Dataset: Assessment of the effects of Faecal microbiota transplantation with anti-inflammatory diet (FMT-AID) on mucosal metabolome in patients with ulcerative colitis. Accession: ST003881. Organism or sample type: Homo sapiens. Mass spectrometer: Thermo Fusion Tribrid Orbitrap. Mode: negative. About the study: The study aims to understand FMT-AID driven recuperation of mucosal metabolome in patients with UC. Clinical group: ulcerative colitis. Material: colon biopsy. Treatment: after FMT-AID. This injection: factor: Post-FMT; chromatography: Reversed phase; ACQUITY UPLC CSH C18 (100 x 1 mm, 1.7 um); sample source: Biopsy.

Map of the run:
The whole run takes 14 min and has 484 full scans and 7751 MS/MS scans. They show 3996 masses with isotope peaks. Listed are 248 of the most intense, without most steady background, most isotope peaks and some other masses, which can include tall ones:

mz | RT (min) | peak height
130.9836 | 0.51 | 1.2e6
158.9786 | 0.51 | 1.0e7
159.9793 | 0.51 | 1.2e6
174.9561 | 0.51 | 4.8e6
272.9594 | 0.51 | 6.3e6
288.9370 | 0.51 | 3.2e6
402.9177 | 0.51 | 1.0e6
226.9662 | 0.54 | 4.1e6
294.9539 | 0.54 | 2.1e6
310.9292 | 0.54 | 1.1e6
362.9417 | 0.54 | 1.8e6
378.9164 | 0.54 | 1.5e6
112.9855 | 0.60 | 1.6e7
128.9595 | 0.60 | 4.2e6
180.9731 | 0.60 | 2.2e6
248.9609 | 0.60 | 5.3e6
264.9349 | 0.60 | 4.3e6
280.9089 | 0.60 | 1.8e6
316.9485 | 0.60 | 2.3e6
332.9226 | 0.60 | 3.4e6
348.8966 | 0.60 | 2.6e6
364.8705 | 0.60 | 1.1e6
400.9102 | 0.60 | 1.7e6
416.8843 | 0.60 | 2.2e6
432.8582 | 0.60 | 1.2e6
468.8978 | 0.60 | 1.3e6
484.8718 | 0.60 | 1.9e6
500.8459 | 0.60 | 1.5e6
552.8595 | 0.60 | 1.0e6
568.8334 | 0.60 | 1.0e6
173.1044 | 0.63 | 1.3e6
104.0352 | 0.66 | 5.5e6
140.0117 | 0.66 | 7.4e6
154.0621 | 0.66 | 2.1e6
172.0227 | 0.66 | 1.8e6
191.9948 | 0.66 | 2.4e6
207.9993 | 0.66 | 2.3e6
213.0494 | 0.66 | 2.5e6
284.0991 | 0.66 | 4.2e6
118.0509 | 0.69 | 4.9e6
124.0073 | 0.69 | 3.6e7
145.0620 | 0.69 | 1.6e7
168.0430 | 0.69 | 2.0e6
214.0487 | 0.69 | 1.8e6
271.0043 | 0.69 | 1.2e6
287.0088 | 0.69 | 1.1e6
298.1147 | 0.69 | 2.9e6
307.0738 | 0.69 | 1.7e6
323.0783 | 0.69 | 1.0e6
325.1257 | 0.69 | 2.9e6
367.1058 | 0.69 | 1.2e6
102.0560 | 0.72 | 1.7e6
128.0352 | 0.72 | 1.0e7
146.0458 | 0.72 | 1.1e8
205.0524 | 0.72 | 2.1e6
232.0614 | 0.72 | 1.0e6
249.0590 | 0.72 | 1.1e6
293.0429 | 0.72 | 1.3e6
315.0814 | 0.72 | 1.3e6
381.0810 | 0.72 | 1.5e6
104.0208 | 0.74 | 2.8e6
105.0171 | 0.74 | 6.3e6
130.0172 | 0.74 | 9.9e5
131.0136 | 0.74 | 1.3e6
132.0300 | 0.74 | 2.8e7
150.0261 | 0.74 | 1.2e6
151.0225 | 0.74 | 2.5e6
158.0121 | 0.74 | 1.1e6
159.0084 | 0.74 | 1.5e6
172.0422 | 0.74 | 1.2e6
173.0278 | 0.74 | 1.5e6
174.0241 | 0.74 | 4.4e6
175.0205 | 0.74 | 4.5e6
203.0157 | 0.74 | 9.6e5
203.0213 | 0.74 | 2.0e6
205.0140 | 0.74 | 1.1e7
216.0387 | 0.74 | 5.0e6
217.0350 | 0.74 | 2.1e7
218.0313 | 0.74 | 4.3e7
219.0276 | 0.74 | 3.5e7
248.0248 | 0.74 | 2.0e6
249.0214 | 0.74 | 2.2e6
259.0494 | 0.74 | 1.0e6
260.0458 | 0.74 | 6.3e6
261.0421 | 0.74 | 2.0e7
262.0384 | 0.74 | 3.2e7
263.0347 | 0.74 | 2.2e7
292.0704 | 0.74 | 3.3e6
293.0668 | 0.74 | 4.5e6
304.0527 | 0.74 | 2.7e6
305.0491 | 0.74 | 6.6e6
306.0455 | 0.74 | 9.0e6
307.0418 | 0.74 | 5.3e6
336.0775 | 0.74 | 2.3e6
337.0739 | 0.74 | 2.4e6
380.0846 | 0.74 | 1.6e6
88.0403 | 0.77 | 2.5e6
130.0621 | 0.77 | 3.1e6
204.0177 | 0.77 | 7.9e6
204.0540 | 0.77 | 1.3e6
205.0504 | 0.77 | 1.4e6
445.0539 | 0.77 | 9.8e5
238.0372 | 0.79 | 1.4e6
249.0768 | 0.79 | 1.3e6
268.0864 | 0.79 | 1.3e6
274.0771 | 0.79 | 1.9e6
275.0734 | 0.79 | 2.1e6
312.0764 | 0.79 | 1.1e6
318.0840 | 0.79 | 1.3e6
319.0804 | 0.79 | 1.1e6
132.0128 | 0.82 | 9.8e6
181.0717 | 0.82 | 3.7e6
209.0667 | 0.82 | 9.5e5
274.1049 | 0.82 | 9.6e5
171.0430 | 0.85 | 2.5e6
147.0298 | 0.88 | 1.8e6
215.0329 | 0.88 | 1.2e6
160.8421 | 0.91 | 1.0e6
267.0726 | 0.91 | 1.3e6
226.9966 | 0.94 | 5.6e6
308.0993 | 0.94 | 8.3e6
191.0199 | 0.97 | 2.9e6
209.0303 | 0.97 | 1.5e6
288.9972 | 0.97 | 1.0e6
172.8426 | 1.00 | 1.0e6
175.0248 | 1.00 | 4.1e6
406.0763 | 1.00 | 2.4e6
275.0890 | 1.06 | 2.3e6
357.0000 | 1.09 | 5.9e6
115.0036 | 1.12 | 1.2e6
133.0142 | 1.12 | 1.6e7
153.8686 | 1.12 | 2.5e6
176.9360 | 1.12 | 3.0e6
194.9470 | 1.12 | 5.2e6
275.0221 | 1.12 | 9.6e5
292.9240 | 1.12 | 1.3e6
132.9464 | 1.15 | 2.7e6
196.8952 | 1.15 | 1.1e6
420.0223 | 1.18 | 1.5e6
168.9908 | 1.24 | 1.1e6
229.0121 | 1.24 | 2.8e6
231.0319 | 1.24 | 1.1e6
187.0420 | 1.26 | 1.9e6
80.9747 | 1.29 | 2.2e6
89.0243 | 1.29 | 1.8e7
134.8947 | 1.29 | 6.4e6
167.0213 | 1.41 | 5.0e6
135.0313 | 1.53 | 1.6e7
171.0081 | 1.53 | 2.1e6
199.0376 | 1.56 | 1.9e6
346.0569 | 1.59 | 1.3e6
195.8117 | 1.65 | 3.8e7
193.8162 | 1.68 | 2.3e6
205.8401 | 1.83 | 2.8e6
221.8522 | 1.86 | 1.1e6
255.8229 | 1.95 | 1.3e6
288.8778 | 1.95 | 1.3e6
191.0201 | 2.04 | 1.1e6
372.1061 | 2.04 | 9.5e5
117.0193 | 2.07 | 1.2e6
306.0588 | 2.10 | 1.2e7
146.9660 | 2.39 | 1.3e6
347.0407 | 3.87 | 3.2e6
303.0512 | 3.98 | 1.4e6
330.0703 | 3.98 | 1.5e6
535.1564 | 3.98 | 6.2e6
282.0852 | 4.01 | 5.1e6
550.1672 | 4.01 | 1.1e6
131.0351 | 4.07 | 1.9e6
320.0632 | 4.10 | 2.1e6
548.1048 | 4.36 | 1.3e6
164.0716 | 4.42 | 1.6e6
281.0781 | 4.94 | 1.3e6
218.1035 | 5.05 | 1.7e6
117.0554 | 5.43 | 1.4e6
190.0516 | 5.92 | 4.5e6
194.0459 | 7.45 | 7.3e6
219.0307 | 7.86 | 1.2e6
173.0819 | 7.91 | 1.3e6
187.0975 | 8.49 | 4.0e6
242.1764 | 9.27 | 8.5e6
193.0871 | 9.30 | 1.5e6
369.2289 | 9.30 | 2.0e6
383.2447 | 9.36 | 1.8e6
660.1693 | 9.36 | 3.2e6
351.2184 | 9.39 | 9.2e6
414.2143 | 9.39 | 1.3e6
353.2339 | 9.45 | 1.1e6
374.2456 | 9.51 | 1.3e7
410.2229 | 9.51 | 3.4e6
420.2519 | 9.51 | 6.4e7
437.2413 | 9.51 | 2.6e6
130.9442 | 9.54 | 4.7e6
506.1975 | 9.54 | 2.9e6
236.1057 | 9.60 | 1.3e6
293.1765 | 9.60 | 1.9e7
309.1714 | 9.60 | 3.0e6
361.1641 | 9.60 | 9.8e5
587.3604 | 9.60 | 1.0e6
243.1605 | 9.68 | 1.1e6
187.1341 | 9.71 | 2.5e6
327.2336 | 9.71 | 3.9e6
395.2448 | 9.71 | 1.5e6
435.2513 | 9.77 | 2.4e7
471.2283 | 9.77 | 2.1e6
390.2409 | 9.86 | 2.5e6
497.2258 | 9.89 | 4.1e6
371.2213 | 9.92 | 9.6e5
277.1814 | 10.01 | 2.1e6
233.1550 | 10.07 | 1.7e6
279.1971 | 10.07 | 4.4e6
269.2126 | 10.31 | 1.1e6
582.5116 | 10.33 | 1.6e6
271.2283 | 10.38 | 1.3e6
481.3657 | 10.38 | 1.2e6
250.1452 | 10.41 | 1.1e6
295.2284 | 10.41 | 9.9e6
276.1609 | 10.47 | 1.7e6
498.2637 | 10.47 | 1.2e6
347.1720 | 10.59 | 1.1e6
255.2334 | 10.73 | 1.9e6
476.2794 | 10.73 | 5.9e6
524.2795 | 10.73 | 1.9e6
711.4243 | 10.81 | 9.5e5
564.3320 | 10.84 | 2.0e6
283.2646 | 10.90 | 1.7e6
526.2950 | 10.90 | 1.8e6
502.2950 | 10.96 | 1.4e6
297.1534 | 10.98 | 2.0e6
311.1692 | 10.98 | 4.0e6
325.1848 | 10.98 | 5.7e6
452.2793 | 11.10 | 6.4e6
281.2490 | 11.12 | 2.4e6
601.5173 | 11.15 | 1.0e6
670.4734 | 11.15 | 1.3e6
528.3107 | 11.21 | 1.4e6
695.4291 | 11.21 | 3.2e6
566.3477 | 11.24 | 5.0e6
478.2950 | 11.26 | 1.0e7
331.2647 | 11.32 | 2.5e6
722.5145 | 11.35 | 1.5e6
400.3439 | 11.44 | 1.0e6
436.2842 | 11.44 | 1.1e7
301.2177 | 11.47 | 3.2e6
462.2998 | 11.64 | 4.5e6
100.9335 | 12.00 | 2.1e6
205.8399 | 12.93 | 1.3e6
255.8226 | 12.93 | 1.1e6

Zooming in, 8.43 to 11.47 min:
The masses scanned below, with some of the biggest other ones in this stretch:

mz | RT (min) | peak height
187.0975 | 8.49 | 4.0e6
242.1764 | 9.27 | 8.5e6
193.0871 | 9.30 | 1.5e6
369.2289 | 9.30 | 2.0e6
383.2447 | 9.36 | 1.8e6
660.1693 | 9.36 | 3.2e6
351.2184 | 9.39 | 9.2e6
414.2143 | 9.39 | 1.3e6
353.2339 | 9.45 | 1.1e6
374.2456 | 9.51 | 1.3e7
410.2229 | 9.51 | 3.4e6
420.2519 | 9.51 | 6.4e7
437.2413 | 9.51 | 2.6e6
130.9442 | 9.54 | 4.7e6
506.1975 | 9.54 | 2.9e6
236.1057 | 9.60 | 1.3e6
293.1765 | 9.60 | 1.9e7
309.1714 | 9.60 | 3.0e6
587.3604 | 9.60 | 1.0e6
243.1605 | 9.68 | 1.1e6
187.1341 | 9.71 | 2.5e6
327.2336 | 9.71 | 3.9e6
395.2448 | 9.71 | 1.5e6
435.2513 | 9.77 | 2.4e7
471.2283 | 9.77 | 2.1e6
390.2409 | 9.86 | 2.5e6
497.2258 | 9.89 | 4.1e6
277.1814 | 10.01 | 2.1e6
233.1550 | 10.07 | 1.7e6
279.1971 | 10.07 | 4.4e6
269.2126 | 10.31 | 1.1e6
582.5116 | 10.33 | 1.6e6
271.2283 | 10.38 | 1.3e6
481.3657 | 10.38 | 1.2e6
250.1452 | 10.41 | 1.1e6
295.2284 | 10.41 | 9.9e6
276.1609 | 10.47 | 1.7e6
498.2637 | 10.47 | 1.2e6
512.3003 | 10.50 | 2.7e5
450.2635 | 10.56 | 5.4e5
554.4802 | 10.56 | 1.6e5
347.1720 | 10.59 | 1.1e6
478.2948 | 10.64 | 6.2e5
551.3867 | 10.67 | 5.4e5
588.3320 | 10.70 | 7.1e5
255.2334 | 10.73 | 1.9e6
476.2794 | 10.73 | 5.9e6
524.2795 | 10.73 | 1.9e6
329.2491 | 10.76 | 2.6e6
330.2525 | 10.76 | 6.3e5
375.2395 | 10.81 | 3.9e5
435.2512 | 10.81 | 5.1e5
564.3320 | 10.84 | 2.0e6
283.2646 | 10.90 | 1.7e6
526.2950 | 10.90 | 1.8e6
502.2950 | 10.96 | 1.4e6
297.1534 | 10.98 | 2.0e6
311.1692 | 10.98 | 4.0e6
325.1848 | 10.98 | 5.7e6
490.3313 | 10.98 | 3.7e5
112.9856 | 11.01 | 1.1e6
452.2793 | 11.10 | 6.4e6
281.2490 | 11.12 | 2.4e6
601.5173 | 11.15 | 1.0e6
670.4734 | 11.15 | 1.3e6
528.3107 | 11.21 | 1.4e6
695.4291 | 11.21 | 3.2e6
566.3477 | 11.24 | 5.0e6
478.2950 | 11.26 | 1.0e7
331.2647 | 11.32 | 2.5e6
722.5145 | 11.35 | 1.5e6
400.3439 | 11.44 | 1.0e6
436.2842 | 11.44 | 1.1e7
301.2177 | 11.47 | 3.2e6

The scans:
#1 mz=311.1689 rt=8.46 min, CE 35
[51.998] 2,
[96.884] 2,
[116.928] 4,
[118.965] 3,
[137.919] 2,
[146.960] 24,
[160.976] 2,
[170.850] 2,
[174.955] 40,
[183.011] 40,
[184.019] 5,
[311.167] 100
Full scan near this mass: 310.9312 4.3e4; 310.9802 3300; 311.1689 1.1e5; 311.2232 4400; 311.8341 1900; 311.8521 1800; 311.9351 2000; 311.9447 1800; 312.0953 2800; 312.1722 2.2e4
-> Ion formula probably C17H27O3S-. The call may need more than this one scan.

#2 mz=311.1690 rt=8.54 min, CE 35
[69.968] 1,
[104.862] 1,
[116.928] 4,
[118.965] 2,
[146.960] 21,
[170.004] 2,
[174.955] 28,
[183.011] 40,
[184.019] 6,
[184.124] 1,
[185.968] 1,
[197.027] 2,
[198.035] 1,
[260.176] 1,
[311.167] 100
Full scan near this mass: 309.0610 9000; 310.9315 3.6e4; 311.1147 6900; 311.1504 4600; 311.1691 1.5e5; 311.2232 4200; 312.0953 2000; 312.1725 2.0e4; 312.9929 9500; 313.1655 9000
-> Composition C17H27O3S-; not identified further.

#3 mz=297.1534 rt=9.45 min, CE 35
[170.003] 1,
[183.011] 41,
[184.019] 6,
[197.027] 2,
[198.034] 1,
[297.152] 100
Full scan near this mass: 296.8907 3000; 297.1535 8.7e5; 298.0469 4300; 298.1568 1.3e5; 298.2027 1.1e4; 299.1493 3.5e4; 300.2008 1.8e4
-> Likely formula C16H26O3S ([M-H]-, ion C16H25O3S-). Class: Benzene and substituted derivatives.
Possible structures for C16H26O3S [M-H]- (probability): 0.19 4-decan-3-ylbenzenesulfonic acid, CCCCCCCC(CC)c1ccc(S(=O)(=O)O)cc1; 0.07 4-decan-2-ylbenzenesulfonic acid, CCCCCCCCC(C)c1ccc(S(=O)(=O)O)cc1; 0.05 4-decylbenzenesulfonic acid, CCCCCCCCCCc1ccc(S(=O)(=O)O)cc1; 0.04 4-decan-5-ylbenzenesulfonic acid, CCCCCC(CCCC)c1ccc(S(=O)(=O)O)cc1; 0.04 C10-LAS, CCCCCCC(CCC)c1ccc(S(=O)(=O)O)cc1; 0.61 something else

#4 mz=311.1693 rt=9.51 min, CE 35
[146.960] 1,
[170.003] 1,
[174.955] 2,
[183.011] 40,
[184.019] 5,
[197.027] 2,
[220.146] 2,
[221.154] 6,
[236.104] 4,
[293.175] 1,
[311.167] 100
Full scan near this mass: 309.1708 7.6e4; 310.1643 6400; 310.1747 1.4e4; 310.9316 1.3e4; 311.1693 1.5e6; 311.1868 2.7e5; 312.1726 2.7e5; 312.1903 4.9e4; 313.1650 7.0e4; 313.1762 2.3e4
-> Composition C17H27O3S-; not identified further. Class: Benzene and substituted derivatives.

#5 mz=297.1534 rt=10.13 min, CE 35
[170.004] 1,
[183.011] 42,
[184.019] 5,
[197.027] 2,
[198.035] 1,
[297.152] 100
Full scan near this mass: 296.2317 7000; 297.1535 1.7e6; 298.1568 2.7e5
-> Assigned ions: 197.027 C9H9O3S-, 183.011 C8H7O3S-. Likely formula C16H26O3S ([M-H]-, ion C16H25O3S-). Class: Benzene and substituted derivatives.
Possible structures for C16H26O3S [M-H]- (probability): 0.19 4-decan-3-ylbenzenesulfonic acid, CCCCCCCC(CC)c1ccc(S(=O)(=O)O)cc1; 0.07 4-decan-2-ylbenzenesulfonic acid, CCCCCCCCC(C)c1ccc(S(=O)(=O)O)cc1; 0.05 4-decylbenzenesulfonic acid, CCCCCCCCCCc1ccc(S(=O)(=O)O)cc1; 0.04 4-decan-5-ylbenzenesulfonic acid, CCCCCC(CCCC)c1ccc(S(=O)(=O)O)cc1; 0.04 C10-LAS, CCCCCCC(CCC)c1ccc(S(=O)(=O)O)cc1; 0.61 something else

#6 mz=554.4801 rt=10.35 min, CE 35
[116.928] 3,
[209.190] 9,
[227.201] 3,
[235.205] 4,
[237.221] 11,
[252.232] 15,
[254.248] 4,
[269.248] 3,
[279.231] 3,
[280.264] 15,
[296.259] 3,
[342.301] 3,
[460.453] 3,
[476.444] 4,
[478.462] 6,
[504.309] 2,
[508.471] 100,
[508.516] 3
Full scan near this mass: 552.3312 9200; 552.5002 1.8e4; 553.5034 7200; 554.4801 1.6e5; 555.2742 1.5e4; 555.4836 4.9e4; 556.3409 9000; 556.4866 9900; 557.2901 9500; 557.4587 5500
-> Peaks explained: 508.471 C32H62NO3-, 280.264 C18H34NO-, 252.232 C16H30NO-, 237.221 C16H29O-. A weak lead: Cer 32:1;O2, C32H63NO3, [M+HCOO]-.

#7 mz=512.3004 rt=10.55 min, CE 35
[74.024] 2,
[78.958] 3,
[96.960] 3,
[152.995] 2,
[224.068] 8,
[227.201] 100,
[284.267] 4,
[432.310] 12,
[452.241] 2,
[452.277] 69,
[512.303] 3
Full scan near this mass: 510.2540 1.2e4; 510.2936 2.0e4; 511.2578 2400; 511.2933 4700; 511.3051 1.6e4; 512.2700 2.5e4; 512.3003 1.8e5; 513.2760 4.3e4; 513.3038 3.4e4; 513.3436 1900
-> Assigned product ions: 452.277 C21H43NO7P-, 227.201 C14H27O2-, 224.068 C7H15NO5P-. lysophosphatidylcholine; LPC 14:0; C22H46NO7P; [M+HCOO]-.

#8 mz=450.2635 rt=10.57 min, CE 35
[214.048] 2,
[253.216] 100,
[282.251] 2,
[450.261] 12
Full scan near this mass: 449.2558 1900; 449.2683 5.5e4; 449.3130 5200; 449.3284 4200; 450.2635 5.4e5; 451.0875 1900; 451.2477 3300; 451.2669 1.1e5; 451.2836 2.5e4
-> Level 3: LPE 16:1 | C21H42NO7P | [M-H]-.

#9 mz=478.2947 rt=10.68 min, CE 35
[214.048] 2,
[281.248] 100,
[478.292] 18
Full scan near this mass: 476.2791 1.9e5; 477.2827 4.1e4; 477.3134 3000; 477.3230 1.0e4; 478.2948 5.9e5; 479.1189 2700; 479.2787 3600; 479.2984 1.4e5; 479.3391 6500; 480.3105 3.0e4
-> [M-H]- of LPE 18:1, C23H46NO7P (rule-based lipid annotation). Double-bond position and branching are not determined.

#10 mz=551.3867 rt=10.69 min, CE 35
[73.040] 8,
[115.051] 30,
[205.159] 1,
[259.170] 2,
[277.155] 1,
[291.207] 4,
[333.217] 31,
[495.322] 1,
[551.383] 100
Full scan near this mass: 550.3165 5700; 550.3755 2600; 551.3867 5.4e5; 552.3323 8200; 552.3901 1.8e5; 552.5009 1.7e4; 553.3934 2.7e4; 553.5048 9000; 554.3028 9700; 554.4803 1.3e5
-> C34H52N2O4, seen as [M-H]-. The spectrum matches Antioxidant 1024, CC(C)(C)c1cc(CCC(=O)NNC(=O)CCc2cc(C(C)(C)C)c(O)c(C(C)(C)C)c2)cc(C(C)(C)C)c1O (MSI level 2).

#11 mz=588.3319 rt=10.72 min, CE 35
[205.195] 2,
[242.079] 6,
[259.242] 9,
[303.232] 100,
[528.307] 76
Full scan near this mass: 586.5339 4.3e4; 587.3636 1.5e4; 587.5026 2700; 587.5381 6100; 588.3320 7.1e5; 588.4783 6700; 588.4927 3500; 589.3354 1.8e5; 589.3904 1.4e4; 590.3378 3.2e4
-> Lipid: LPC 20:4 (C28H50NO7P, [M+HCOO]-).

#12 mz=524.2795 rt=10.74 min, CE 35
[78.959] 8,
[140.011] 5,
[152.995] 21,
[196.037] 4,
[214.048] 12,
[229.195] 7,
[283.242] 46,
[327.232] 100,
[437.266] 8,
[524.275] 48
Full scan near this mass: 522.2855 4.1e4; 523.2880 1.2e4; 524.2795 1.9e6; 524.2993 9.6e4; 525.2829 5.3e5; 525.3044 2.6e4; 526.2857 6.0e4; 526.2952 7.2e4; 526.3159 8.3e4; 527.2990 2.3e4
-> Level 3: LPE 22:6 | C27H44NO7P | [M-H]-.

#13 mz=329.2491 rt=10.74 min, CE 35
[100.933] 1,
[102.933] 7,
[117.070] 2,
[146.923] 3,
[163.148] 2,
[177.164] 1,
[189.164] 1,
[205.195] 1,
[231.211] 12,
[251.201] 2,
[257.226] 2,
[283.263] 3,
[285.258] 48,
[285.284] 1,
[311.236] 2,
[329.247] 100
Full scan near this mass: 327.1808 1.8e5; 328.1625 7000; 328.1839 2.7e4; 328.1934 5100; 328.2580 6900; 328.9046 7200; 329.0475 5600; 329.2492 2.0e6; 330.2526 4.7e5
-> Fragments: 311.236 C22H31O-, 285.258 C21H33-, 231.211 C17H27-. Composition C22H33O2-; not identified further. Class: Fatty Acyls.

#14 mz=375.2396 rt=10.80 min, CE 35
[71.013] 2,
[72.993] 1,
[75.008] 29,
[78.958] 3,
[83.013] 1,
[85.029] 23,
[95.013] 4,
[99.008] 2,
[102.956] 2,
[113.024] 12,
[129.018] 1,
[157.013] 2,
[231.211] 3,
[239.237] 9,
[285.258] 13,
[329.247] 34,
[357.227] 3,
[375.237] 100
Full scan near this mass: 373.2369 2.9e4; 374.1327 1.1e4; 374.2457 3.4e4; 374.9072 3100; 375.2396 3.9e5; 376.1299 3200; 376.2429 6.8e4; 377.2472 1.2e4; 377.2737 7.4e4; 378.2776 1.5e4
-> Assigned product ions: 239.237 C16H31O-, 113.024 C5H5O3-, 85.029 C4H5O2-, 75.008 C2H3O3-. Likely formula C19H36O7 ([M-H]-, ion C19H35O7-).

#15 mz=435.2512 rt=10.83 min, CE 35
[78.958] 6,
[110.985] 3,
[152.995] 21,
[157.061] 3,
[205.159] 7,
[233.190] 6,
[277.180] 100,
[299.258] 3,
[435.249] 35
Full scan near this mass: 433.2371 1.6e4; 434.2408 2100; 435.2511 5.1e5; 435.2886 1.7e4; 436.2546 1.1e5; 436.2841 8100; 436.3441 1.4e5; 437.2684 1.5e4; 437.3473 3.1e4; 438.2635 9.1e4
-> Likely formula C23H36N2O6 ([M-H]-, ion C23H35N2O6-). Class: Carboxylic acids and derivatives.
Possible structures for C23H36N2O6 [M-H]- (probability): 0.21 CC(C)(C)c1cc(CCC(=O)OCCNC(=O)C(=O)NCCO)cc(C(C)(C)C)c1O (in silico); 0.79 something else

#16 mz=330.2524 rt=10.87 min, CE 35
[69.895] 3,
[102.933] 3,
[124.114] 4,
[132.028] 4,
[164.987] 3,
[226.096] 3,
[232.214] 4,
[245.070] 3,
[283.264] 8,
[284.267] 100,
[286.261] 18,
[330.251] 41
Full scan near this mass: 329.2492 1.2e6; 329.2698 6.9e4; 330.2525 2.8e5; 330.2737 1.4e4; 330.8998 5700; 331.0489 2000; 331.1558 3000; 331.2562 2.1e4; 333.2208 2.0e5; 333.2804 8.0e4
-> Composition C22H33O2-; not identified further. The selected precursor is its M+1 isotope peak.

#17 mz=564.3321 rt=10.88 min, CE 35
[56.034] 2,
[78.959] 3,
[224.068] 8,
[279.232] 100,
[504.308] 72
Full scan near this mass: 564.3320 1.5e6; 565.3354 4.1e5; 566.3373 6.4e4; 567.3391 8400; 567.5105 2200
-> [M+HCOO]- of LPC 18:2, C26H50NO7P (rule-based lipid annotation).

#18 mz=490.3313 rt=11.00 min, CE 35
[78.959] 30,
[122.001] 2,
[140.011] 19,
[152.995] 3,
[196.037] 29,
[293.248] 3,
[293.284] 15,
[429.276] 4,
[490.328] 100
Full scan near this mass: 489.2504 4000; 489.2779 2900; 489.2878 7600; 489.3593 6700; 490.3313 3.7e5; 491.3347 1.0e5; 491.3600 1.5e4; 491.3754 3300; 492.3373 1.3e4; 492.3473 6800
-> Assigned product ions: 196.037 C5H11NO5P-, 78.959 O3P-. Composition C25H49NO6P-; not identified further. Class: Glycerophospholipids.

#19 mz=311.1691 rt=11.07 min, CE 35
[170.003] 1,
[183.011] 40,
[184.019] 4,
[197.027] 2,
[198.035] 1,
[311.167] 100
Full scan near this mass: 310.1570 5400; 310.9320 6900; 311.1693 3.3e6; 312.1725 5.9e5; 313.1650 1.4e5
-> Assigned product ions: 197.027 C9H9O3S-, 183.011 C8H7O3S-. Composition C17H27O3S-; not identified further. Class: Benzene and substituted derivatives.

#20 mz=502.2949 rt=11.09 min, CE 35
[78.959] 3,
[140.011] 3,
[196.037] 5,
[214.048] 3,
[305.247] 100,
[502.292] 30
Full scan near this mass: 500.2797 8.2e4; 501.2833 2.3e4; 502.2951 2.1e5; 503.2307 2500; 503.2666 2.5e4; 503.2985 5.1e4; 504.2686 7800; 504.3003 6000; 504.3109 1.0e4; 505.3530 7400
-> Fragments: 305.247 C20H33O2-, 196.037 C5H11NO5P-. Lipid: LPE 20:3 (C25H46NO7P, [M-H]-). Double-bond position and branching are not determined.

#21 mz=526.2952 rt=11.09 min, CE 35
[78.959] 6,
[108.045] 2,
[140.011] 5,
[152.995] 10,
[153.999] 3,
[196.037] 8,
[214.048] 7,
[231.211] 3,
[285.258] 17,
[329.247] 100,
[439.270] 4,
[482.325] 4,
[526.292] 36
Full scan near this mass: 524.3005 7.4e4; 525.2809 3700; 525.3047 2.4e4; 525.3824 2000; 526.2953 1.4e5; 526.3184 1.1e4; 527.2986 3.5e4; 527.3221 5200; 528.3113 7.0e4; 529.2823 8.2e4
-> Lipid: LPE 22:5 (C27H46NO7P, [M-H]-).

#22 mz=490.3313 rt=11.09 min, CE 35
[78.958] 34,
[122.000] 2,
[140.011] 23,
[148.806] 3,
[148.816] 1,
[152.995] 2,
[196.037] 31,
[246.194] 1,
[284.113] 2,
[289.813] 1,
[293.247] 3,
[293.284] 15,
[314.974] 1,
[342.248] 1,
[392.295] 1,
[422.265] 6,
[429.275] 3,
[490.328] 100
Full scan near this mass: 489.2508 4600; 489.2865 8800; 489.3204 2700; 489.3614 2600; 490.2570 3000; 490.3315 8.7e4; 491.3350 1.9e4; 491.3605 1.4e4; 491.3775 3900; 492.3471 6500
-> Assigned product ions: 429.275 C23H42O5P-, 422.265 C20H41NO6P-, 293.284 C20H37O-, 196.037 C5H11NO5P-, 140.011 C2H7NO4P-, 78.958 O3P-. Composition C25H49NO6P-; not identified further. Class: Glycerophospholipids.

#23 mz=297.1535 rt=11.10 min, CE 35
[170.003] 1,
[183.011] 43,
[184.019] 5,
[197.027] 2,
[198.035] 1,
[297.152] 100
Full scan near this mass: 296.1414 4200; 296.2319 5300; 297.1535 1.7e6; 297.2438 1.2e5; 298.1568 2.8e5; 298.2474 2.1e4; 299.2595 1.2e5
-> Likely formula C16H26O3S ([M-H]-, ion C16H25O3S-). Class: Benzene and substituted derivatives.
Possible structures for C16H26O3S [M-H]- (probability): 0.19 4-decan-3-ylbenzenesulfonic acid, CCCCCCCC(CC)c1ccc(S(=O)(=O)O)cc1; 0.07 4-decan-2-ylbenzenesulfonic acid, CCCCCCCCC(C)c1ccc(S(=O)(=O)O)cc1; 0.05 4-decylbenzenesulfonic acid, CCCCCCCCCCc1ccc(S(=O)(=O)O)cc1; 0.04 4-decan-5-ylbenzenesulfonic acid, CCCCCC(CCCC)c1ccc(S(=O)(=O)O)cc1; 0.04 C10-LAS, CCCCCCC(CCC)c1ccc(S(=O)(=O)O)cc1; 0.61 something else

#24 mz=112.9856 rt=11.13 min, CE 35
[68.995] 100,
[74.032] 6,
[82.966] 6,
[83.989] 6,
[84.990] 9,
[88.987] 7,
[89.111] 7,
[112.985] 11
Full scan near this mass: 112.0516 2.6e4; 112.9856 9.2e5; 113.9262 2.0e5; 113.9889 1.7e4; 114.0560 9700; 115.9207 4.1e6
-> Assigned ions: 84.990 CF3O-, 68.995 CF3-. Likely formula C2HF3O2 ([M-H]-, ion C2F3O2-). Class: Carboxylic acids and derivatives.
Possible structures for C2HF3O2 [M-H]- (probability): 0.50 Trifluoroacetic acid, O=C(O)C(F)(F)F; 0.16 2,2-difluoro-2-hydroxyacetyl fluoride, O=C(F)C(O)(F)F; 0.34 something else

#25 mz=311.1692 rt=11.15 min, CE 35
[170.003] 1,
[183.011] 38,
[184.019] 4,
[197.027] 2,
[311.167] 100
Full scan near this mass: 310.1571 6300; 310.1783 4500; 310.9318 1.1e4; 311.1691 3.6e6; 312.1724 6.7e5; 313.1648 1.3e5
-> Fragments: 197.027 C9H9O3S-, 183.011 C8H7O3S-. Composition C17H27O3S-; not identified further. Class: Benzene and substituted derivatives.

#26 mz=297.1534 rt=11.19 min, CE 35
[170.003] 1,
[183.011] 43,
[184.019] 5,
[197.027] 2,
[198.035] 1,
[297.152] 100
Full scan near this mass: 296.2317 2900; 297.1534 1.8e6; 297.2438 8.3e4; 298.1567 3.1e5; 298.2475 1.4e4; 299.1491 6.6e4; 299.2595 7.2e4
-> Likely formula C16H26O3S ([M-H]-, ion C16H25O3S-). Class: Benzene and substituted derivatives.
Possible structures for C16H26O3S [M-H]- (probability): 0.19 4-decan-3-ylbenzenesulfonic acid, CCCCCCCC(CC)c1ccc(S(=O)(=O)O)cc1; 0.07 4-decan-2-ylbenzenesulfonic acid, CCCCCCCCC(C)c1ccc(S(=O)(=O)O)cc1; 0.05 4-decylbenzenesulfonic acid, CCCCCCCCCCc1ccc(S(=O)(=O)O)cc1; 0.04 4-decan-5-ylbenzenesulfonic acid, CCCCCC(CCCC)c1ccc(S(=O)(=O)O)cc1; 0.04 C10-LAS, CCCCCCC(CCC)c1ccc(S(=O)(=O)O)cc1; 0.61 something else

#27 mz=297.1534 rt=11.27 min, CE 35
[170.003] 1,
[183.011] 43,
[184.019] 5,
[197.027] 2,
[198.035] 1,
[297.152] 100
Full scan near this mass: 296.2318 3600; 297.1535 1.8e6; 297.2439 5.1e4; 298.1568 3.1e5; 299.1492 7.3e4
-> Likely formula C16H26O3S ([M-H]-, ion C16H25O3S-). Class: Benzene and substituted derivatives.
Possible structures for C16H26O3S [M-H]- (probability): 0.19 4-decan-3-ylbenzenesulfonic acid, CCCCCCCC(CC)c1ccc(S(=O)(=O)O)cc1; 0.07 4-decan-2-ylbenzenesulfonic acid, CCCCCCCCC(C)c1ccc(S(=O)(=O)O)cc1; 0.05 4-decylbenzenesulfonic acid, CCCCCCCCCCc1ccc(S(=O)(=O)O)cc1; 0.04 4-decan-5-ylbenzenesulfonic acid, CCCCCC(CCCC)c1ccc(S(=O)(=O)O)cc1; 0.04 C10-LAS, CCCCCCC(CCC)c1ccc(S(=O)(=O)O)cc1; 0.61 something else

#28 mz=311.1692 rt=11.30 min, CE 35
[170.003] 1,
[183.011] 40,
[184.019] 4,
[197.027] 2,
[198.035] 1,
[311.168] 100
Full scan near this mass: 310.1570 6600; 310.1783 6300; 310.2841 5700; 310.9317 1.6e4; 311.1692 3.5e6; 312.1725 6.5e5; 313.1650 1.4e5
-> Composition C17H27O3S-; not identified further. Class: Benzene and substituted derivatives.

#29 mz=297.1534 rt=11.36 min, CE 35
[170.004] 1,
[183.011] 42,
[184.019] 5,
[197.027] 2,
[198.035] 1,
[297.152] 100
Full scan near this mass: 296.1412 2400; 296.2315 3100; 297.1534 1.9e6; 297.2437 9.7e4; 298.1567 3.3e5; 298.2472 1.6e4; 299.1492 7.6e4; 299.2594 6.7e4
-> Likely formula C16H26O3S ([M-H]-, ion C16H25O3S-). Class: Benzene and substituted derivatives.
Possible structures for C16H26O3S [M-H]- (probability): 0.19 4-decan-3-ylbenzenesulfonic acid, CCCCCCCC(CC)c1ccc(S(=O)(=O)O)cc1; 0.07 4-decan-2-ylbenzenesulfonic acid, CCCCCCCCC(C)c1ccc(S(=O)(=O)O)cc1; 0.05 4-decylbenzenesulfonic acid, CCCCCCCCCCc1ccc(S(=O)(=O)O)cc1; 0.04 4-decan-5-ylbenzenesulfonic acid, CCCCCC(CCCC)c1ccc(S(=O)(=O)O)cc1; 0.04 C10-LAS, CCCCCCC(CCC)c1ccc(S(=O)(=O)O)cc1; 0.61 something else

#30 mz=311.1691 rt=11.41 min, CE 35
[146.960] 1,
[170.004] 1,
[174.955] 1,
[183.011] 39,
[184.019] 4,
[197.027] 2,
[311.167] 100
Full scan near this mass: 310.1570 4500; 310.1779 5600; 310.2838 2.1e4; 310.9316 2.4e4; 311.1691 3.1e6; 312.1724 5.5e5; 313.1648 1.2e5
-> Composition C17H27O3S-; not identified further. Class: Benzene and substituted derivatives.

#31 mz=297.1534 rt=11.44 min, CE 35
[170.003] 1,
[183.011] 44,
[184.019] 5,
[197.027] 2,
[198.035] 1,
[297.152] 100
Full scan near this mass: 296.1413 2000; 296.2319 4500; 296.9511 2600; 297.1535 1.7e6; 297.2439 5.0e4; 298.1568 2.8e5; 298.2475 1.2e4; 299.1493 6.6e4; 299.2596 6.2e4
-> Likely formula C16H26O3S ([M-H]-, ion C16H25O3S-). Class: Benzene and substituted derivatives.
Possible structures for C16H26O3S [M-H]- (probability): 0.19 4-decan-3-ylbenzenesulfonic acid, CCCCCCCC(CC)c1ccc(S(=O)(=O)O)cc1; 0.07 4-decan-2-ylbenzenesulfonic acid, CCCCCCCCC(C)c1ccc(S(=O)(=O)O)cc1; 0.05 4-decylbenzenesulfonic acid, CCCCCCCCCCc1ccc(S(=O)(=O)O)cc1; 0.04 4-decan-5-ylbenzenesulfonic acid, CCCCCC(CCCC)c1ccc(S(=O)(=O)O)cc1; 0.04 C10-LAS, CCCCCCC(CCC)c1ccc(S(=O)(=O)O)cc1; 0.61 something else

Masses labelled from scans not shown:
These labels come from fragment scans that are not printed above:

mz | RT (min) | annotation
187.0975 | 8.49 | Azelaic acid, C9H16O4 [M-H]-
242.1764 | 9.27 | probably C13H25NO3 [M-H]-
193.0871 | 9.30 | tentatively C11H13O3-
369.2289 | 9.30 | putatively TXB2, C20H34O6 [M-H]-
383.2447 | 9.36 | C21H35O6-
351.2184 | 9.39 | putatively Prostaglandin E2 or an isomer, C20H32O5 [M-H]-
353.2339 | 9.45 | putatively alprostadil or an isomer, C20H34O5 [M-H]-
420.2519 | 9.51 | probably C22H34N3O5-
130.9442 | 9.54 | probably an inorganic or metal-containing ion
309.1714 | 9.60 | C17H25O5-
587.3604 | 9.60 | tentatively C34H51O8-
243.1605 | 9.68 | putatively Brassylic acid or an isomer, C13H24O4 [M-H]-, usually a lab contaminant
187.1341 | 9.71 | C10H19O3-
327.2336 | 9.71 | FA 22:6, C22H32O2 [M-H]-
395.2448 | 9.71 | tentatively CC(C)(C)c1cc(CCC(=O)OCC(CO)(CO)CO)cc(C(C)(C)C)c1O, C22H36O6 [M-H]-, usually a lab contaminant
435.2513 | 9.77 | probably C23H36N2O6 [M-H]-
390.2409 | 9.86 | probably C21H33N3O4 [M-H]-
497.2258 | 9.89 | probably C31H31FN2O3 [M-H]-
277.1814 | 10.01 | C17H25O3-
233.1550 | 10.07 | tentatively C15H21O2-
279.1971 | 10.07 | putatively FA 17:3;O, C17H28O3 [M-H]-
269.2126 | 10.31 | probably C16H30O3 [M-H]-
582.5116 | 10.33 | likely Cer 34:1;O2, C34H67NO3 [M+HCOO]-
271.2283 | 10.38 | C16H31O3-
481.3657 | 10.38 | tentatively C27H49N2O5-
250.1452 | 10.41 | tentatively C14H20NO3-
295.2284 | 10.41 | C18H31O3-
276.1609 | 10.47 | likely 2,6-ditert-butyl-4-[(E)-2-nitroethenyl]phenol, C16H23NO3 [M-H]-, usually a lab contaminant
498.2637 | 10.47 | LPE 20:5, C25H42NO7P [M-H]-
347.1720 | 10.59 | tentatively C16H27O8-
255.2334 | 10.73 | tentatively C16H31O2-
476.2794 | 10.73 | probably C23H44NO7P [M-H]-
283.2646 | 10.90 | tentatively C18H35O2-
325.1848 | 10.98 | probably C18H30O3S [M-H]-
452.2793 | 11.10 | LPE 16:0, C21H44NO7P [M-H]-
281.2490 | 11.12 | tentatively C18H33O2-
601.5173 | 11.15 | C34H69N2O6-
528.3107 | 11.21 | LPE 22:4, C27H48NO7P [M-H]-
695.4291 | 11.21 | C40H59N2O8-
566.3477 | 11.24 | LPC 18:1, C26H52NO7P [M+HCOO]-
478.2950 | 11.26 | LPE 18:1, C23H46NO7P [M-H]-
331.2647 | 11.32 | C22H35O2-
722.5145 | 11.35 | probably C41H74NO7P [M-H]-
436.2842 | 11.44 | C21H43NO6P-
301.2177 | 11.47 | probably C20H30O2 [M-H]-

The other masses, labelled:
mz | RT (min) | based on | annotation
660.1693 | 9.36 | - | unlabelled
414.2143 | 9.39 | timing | probably [M+NO3]- of the molecule that gives 351.2184 (putatively Prostaglandin E2 or an isomer)
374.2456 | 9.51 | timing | probably [M-H]- of the molecule that gives 420.2519 (C21H33N3O3)
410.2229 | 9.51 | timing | probably [M+Cl]- of the molecule that gives 420.2519 (C21H33N3O3)
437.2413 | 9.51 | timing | probably [M+NO3]- of the molecule that gives 420.2519 (C21H33N3O3)
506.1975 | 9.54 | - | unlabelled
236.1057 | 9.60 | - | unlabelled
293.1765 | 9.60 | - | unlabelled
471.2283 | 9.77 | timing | probably [M+Cl]- of the molecule that gives 435.2513 (C23H36N2O6)
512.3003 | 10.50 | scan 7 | LPC 14:0, C22H46NO7P [M+HCOO]-
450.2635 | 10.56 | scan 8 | LPE 16:1, C21H42NO7P [M-H]-
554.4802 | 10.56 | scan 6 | tentatively Cer 32:1;O2, C32H63NO3 [M+HCOO]-
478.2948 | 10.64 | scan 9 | LPE 18:1, C23H46NO7P [M-H]-
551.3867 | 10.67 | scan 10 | putatively Antioxidant 1024, C34H52N2O4 [M-H]-, usually a lab contaminant
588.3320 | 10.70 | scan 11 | LPC 20:4, C28H50NO7P [M+HCOO]-
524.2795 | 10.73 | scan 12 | LPE 22:6, C27H44NO7P [M-H]-
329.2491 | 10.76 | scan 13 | C22H33O2-
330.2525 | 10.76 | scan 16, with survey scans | probably an isotope peak of 329.2491
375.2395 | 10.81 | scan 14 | probably C19H36O7 [M-H]-
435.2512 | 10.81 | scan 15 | probably C23H36N2O6 [M-H]-
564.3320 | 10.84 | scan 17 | LPC 18:2, C26H50NO7P [M+HCOO]-
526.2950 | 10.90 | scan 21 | LPE 22:5, C27H46NO7P [M-H]-
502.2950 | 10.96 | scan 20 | LPE 20:3, C25H46NO7P [M-H]-
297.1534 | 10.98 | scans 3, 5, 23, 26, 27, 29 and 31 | probably C16H26O3S [M-H]-
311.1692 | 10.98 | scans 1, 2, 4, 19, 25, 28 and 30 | tentatively C17H27O3S-
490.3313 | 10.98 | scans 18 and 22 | C25H49NO6P-
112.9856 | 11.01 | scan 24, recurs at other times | probably C2HF3O2 [M-H]- (perhaps background, or a peak's tail)
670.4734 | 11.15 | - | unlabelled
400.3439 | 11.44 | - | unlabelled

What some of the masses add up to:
- At 9.39 min, 2 masses probably come from one molecule, putatively Prostaglandin E2 or an isomer (C20H32O5): 351.2184 [M-H]- and 414.2143 [M+NO3]-.
- At 9.51 min, 4 masses probably come from one molecule, C21H33N3O3: 420.2519 [M+HCOO]-, 374.2456 [M-H]-, 410.2229 [M+Cl]- and 437.2413 [M+NO3]-.
- At 9.77 min, 2 masses probably come from one molecule, C23H36N2O6: 435.2513 [M-H]- and 471.2283 [M+Cl]-.